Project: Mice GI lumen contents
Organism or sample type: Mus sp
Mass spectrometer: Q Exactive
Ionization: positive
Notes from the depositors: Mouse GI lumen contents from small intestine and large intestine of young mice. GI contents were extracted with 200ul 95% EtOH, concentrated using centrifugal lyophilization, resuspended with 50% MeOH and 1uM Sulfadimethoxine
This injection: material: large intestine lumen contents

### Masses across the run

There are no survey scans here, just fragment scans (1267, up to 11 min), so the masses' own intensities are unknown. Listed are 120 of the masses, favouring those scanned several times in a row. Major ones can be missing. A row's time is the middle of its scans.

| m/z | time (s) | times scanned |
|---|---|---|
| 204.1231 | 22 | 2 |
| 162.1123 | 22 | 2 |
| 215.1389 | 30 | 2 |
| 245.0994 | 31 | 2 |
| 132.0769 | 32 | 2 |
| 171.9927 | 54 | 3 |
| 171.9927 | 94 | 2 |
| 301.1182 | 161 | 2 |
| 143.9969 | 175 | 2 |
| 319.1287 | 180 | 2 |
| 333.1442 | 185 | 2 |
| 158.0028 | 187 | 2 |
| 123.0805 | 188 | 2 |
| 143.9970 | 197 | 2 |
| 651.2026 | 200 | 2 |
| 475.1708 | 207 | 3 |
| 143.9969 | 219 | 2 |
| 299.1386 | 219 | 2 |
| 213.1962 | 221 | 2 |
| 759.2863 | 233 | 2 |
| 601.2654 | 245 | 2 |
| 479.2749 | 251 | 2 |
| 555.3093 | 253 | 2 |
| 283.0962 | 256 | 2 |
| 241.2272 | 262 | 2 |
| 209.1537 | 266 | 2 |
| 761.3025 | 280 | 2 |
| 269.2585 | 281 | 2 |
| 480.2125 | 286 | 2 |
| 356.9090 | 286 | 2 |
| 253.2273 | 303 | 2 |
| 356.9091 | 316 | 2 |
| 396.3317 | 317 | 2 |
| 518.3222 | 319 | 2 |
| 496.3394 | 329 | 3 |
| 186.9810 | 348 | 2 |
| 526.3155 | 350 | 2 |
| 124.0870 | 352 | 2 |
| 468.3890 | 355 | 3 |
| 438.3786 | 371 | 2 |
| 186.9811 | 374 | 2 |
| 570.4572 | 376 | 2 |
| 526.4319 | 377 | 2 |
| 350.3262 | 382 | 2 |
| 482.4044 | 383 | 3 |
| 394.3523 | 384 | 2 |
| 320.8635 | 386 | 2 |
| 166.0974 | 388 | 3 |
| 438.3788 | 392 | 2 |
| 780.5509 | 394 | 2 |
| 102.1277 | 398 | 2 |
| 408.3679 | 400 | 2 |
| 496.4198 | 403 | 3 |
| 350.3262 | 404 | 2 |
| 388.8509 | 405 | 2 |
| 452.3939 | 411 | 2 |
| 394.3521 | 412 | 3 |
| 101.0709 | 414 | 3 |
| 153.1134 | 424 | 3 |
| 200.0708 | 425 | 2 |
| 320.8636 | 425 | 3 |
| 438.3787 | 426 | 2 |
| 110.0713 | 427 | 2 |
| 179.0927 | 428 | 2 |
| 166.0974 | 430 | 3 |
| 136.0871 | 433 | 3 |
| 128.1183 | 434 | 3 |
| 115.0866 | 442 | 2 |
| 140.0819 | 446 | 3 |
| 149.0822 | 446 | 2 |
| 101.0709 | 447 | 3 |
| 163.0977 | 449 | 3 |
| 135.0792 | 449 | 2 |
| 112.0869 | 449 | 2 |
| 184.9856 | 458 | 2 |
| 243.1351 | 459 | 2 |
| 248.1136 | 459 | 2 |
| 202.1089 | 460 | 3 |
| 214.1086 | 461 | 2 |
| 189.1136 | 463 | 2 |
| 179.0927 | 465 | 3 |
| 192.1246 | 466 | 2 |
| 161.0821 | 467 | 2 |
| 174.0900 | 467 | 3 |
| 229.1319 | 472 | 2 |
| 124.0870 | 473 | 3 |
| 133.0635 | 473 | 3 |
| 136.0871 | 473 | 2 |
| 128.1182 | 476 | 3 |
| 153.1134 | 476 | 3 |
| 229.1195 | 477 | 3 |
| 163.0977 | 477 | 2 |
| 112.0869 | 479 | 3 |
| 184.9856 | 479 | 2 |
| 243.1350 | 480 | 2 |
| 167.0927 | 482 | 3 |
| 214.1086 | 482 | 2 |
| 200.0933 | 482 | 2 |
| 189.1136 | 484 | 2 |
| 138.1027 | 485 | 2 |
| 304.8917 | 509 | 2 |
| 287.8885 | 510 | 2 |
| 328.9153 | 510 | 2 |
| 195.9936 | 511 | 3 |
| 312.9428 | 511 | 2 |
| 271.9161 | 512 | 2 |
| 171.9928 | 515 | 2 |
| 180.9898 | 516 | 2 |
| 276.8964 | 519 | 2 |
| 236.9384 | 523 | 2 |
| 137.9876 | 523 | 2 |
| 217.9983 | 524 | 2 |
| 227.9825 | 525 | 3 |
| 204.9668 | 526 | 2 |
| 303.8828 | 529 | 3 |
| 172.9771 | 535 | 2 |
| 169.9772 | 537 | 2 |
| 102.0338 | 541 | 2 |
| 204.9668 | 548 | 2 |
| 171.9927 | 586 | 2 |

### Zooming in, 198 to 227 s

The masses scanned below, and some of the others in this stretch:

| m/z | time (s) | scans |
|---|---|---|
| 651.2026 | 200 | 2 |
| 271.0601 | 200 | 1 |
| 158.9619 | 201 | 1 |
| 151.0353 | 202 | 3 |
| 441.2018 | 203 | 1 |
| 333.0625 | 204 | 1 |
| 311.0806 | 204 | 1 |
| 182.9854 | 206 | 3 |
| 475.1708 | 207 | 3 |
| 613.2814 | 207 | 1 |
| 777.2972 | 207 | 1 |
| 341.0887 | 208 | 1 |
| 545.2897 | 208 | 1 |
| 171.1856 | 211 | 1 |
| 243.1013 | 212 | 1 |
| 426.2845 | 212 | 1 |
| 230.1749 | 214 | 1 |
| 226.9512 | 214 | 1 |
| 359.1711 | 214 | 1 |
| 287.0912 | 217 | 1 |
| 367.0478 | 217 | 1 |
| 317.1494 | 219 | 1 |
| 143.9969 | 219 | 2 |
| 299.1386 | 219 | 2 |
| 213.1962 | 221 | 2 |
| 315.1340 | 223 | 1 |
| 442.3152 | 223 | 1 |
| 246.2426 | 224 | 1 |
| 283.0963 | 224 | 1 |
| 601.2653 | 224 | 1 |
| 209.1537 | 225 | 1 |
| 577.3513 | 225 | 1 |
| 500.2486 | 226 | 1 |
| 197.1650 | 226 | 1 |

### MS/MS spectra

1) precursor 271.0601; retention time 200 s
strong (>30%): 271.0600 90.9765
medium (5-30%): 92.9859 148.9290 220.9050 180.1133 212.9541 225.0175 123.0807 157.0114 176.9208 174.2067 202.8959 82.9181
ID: Neutral losses: C2H6O to 225.0175.

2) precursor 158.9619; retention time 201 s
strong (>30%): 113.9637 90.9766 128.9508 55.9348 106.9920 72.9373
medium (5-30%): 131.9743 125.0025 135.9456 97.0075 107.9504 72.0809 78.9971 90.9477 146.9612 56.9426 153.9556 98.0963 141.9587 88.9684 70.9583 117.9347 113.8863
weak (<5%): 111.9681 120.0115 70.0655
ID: Likely salt cluster ion.

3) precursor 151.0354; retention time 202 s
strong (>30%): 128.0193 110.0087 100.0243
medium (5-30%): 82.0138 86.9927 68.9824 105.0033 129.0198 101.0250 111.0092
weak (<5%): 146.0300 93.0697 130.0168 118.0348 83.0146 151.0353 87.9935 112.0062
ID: Likely magnesium adduct ion: MgC5H7N2O2+.

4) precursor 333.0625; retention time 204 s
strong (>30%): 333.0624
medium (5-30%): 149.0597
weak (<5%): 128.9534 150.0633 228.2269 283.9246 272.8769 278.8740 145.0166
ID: Likely Sulfadimethoxine, COc1cc(NS(=O)(=O)c2ccc(N)cc2)nc(OC)n1 (C12H14N4O4S, [M+Na]+). Class: Benzene and substituted derivatives. Another ion of the same compound would help confirm this.
Assigned peaks: m/z 149.0597 C9H9O2+; m/z 333.0624 C12H14N4NaO4S+ (precursor)

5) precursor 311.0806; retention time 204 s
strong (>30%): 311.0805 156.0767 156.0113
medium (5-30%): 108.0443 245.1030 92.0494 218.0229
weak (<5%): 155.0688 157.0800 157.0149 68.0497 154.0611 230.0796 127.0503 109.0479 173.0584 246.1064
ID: Elutes with scan 4, and the two masses fit one molecule, C12H14N4O4S, as [M+Na]+ there and [M+H]+ here. Neutral formula C12H14N4O4S ([M+H]+); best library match Sulfadimethoxine, SMILES COc1cc(NS(=O)(=O)c2ccc(N)cc2)nc(OC)n1. Alternative with the same formula: Sulfadoxine (COc1ncnc(NS(=O)(=O)c2ccc(N)cc2)c1OC). Belongs to Benzene and substituted derivatives.
Assigned peaks: m/z 92.0494 C6H6N+; m/z 108.0443 C6H6NO+; m/z 127.0503 C5H7N2O2+; m/z 154.0611 C6H8N3O2+; m/z 156.0113 C6H6NO2S+; m/z 156.0767 C6H10N3O2+; m/z 218.0229 C6H8N3O4S+ loss of C6H7N; m/z 245.1030 C12H13N4O2+ loss of H2O2S; m/z 311.0805 C12H15N4O4S+ (precursor)

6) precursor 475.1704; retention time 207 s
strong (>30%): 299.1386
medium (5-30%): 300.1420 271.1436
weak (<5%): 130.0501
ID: Formula candidates: C23H27N2O9+, score 0.84. If right, neutral C23H26N2O9, [M+H]+. Under C23H27N2O9+: fragment formulas: 299.1386 C17H19N2O3+, 271.1436 C16H19N2O2+. Neutral losses: C6H8O6 to 299.1386.

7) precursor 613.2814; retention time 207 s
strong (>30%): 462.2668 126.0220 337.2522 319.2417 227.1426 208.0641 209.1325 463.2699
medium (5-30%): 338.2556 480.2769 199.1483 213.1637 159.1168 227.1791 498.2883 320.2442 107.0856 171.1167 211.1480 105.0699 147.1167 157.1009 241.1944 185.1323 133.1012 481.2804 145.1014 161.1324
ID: Composition C26H49N2O10S2+; not identified further. Class: Steroids and steroid derivatives.
Assigned peaks: m/z 105.0699 C8H9+; m/z 107.0856 C8H11+; m/z 126.0220 C2H8NO3S+; m/z 133.1012 C10H13+; m/z 145.1014 C11H13+; m/z 147.1167 C11H15+; m/z 157.1009 C12H13+; m/z 159.1168 C12H15+; m/z 161.1324 C12H17+; m/z 171.1167 C13H15+; m/z 185.1323 C14H17+; m/z 199.1483 C15H19+; m/z 208.0641 C7H14NO4S+; m/z 211.1480 C16H19+; m/z 213.1637 C16H21+; m/z 227.1426 C16H19O+; m/z 227.1791 C17H23+; m/z 241.1944 C18H25+

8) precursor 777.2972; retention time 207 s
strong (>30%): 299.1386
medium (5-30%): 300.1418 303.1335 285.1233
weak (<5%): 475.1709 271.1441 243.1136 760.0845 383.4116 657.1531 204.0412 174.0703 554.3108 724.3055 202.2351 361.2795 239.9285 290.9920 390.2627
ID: C39H45N4O13+; most likely C39H44N4O13 as [M+H]+. No structure assigned. Class: Tetrapyrroles and derivatives.
Assigned peaks: m/z 285.1233 C16H17N2O3+; m/z 299.1386 C17H19N2O3+; m/z 303.1335 C16H19N2O4+; m/z 475.1709 C23H27N2O9+

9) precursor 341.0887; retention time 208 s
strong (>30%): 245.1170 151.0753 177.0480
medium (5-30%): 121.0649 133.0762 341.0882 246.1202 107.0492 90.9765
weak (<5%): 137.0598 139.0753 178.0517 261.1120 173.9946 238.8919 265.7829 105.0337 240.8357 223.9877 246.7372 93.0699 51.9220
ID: Best ion formula, uncertain: C17H17N4S2+. This scan alone may not settle the call. Much of the strong signal is not assigned to this ion.

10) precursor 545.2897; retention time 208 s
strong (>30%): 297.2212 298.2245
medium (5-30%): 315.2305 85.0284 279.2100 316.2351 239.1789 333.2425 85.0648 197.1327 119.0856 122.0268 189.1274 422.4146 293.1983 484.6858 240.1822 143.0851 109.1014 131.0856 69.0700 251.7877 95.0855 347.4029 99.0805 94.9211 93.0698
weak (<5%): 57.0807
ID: Fragments with one fitting formula: 143.0851 C11H11+, 131.0856 C10H11+, 119.0856 C9H11+, 109.1014 C8H13+, 99.0805 C6H11O+, 95.0855 C7H11+, 93.0698 C7H9+, 85.0648 C5H9O+, 85.0284 C4H5O2+, 69.0700 C5H9+.

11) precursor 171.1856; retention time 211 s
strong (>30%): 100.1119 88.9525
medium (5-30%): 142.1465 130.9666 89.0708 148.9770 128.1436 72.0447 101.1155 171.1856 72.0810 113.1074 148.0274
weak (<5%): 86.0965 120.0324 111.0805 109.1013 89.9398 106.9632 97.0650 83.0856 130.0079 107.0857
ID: C10H23N2+; most likely C10H22N2 as [M+H]+. No structure assigned.
Ranked candidates for C10H22N2 [M+H]+: N,N,N',N'-tetraethylethene-1,2-diamine, CCN(C=CN(CC)CC)CC (0.17); none of these (0.83)
Assigned peaks: m/z 72.0810 C4H10N+ loss of C6H13N; m/z 86.0965 C5H12N+ loss of C5H11N; m/z 100.1119 C6H14N+ loss of C4H9N; m/z 113.1074 C6H13N2+ loss of C4H10; m/z 128.1436 C8H18N+ loss of C2H5N; m/z 171.1856 C10H23N2+ (precursor)

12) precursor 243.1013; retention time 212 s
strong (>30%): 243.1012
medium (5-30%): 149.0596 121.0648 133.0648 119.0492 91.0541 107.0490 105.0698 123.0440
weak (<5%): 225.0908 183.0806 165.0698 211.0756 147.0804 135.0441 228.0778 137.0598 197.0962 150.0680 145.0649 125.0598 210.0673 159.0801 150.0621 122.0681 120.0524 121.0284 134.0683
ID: Composition C15H15O3+; not identified further. Class: Stilbenes.
Assigned peaks: m/z 91.0541 C7H7+; m/z 105.0698 C8H9+; m/z 107.0490 C7H7O+; m/z 119.0492 C8H7O+; m/z 121.0284 C7H5O2+; m/z 121.0648 C8H9O+; m/z 123.0440 C7H7O2+; m/z 125.0598 C7H9O2+; m/z 133.0648 C9H9O+; m/z 135.0441 C8H7O2+; m/z 137.0598 C8H9O2+; m/z 145.0649 C10H9O+ loss of C5H6O2; m/z 147.0804 C10H11O+ loss of C5H4O2; m/z 149.0596 C9H9O2+ loss of C6H6O; m/z 150.0680 C9H10O2+•; m/z 159.0801 C11H11O+ loss of C4H4O2; m/z 165.0698 C13H9+ loss of C2H6O3; m/z 183.0806 C13H11O+ loss of C2H4O2; m/z 197.0962 C14H13O+ loss of CH2O2; m/z 211.0756 C14H11O2+ loss of CH4O; m/z 225.0908 C15H13O2+ loss of H2O; m/z 228.0778 C14H12O3+•; m/z 243.1012 C15H15O3+ (precursor)

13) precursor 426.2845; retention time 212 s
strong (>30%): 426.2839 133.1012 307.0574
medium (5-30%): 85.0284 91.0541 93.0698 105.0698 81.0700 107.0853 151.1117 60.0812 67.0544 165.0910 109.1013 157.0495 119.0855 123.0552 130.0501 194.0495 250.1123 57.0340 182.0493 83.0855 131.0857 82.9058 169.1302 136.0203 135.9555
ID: [M+H]+ of CAR 16:3;O2, C23H39NO6 (rule-based lipid annotation).
Assigned peaks: m/z 57.0340 C3H5O+; m/z 60.0812 C3H10N+; m/z 67.0544 C5H7+; m/z 81.0700 C6H9+; m/z 83.0855 C6H11+; m/z 85.0284 C4H5O2+; m/z 91.0541 C7H7+; m/z 93.0698 C7H9+; m/z 105.0698 C8H9+; m/z 107.0853 C8H11+; m/z 109.1013 C8H13+; m/z 119.0855 C9H11+; m/z 130.0501 C5H8NO3+; m/z 131.0857 C10H11+; m/z 133.1012 C10H13+; m/z 151.1117 C10H15O+; m/z 157.0495 C7H9O4+; m/z 165.0910 C10H13O2+; m/z 426.2839 C23H40NO6+ (precursor)

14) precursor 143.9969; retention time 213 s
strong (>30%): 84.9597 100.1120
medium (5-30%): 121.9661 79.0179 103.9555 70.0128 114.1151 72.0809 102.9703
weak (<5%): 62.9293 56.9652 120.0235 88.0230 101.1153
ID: Likely inorganic or metal-containing ion. This scan alone may not settle the call.

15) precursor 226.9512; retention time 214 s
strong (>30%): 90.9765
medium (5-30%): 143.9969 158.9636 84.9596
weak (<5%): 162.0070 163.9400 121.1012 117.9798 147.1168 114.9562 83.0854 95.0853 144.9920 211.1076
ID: Likely salt cluster ion.

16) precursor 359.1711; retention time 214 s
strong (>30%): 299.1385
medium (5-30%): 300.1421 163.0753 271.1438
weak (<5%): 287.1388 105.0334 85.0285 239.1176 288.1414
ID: Formula candidates: C18H23N4O4+, score 0.55. If right, neutral C18H22N4O4, [M+H]+. Under C18H23N4O4+: fragment formulas: 299.1385 C17H19N2O3+, 287.1388 C16H19N2O3+, 271.1438 C16H19N2O2+, 163.0753 C10H11O2+, 105.0334 C7H5O+.

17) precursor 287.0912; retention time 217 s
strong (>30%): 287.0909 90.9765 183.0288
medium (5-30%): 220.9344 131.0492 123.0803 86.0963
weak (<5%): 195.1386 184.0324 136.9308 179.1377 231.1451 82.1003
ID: Fragments with one fitting formula: 123.0803 C8H11O+, 86.0963 C5H12N+.

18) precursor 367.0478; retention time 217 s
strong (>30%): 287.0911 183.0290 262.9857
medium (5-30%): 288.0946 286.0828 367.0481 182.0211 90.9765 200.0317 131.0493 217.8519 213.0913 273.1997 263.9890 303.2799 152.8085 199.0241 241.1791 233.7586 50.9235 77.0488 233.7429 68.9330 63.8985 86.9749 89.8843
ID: C16H15O8S+; most likely C16H14O8S as [M+H]+. No structure assigned.
Assigned peaks: m/z 131.0493 C9H7O+; m/z 182.0211 C8H6O5+•; m/z 183.0290 C8H7O5+; m/z 199.0241 C8H7O6+; m/z 213.0913 C14H13O2+; m/z 262.9857 C8H7O8S+; m/z 286.0828 C16H14O5+•; m/z 287.0911 C16H15O5+ loss of SO3; m/z 367.0481 C16H15O8S+ (precursor)

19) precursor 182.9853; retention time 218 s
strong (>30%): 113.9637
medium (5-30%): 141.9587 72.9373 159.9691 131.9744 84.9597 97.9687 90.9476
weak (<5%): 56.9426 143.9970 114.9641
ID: Likely inorganic or metal-containing ion.

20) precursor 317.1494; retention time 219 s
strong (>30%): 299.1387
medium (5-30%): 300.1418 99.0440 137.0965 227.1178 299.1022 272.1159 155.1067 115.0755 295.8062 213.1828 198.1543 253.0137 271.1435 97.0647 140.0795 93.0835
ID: C17H21N2O4+; most likely C17H20N2O4 as [M+H]+. No structure assigned.
Assigned peaks: m/z 97.0647 C6H9O+; m/z 99.0440 C5H7O2+; m/z 115.0755 C6H11O2+; m/z 137.0965 C9H13O+; m/z 155.1067 C9H15O2+; m/z 227.1178 C14H15N2O+ loss of C3H6O3; m/z 271.1435 C16H19N2O2+ loss of CH2O2; m/z 299.1387 C17H19N2O3+ loss of H2O

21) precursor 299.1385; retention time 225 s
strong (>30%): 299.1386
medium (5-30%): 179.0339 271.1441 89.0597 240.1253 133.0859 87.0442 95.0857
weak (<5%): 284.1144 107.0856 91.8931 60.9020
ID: Best ion formula, uncertain: C17H19N2O3+. This scan alone may not settle the call.
Assigned peaks: m/z 87.0442 C4H7O2+; m/z 95.0857 C7H11+; m/z 107.0856 C8H11+; m/z 240.1253 C15H16N2O+•; m/z 271.1441 C16H19N2O2+ loss of CO; m/z 299.1386 C17H19N2O3+ (precursor)

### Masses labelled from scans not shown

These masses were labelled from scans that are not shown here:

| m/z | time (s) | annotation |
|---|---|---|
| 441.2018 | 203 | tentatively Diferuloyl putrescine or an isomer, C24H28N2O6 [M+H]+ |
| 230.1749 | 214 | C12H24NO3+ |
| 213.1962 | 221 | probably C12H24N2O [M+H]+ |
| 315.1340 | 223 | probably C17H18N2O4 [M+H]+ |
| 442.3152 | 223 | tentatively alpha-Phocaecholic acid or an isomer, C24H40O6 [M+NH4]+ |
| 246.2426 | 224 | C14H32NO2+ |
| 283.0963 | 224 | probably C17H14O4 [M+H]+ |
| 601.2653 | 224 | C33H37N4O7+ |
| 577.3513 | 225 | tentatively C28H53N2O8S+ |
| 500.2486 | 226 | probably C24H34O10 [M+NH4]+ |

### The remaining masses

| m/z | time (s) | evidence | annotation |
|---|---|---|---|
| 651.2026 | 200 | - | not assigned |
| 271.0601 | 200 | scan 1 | not assigned |
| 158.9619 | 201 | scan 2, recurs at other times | probably a salt cluster ion (perhaps background, or a peak's tail) |
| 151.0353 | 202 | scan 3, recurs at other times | probably a magnesium adduct ion (perhaps background, or a peak's tail) |
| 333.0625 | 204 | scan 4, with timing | probably [M+Na]+ of the molecule that gives 311.0806 (putatively Sulfadimethoxine or an isomer), often an added standard |
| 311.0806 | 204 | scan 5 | putatively Sulfadimethoxine or an isomer, C12H14N4O4S [M+H]+, often an added standard |
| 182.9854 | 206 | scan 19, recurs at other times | probably an inorganic or metal-containing ion (perhaps background, or a peak's tail) |
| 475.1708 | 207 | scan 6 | not assigned |
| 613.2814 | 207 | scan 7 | C26H49N2O10S2+ |
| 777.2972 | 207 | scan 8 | probably C39H44N4O13 [M+H]+ |
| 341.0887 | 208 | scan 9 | tentatively C17H17N4S2+ (the spectrum may be mixed) |
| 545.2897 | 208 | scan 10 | not assigned |
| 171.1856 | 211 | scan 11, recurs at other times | probably C10H22N2 [M+H]+ (perhaps background, or a peak's tail) |
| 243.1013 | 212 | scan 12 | C15H15O3+ |
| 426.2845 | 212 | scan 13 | CAR 16:3;O2, C23H39NO6 [M+H]+ |
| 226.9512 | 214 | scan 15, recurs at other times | probably a salt cluster ion (perhaps background, or a peak's tail) |
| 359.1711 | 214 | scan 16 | not assigned |
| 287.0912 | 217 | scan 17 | not assigned |
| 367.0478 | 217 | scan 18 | probably C16H14O8S [M+H]+ |
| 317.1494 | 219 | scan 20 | probably C17H20N2O4 [M+H]+ |
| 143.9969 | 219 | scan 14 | probably an inorganic or metal-containing ion |
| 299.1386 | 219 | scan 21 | tentatively C17H19N2O3+ |
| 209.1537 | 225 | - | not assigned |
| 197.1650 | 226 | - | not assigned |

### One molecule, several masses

- At 204 s, 2 masses probably come from one molecule, putatively Sulfadimethoxine or an isomer (C12H14N4O4S), often an added standard: 311.0806 [M+H]+ and 333.0625 [M+Na]+.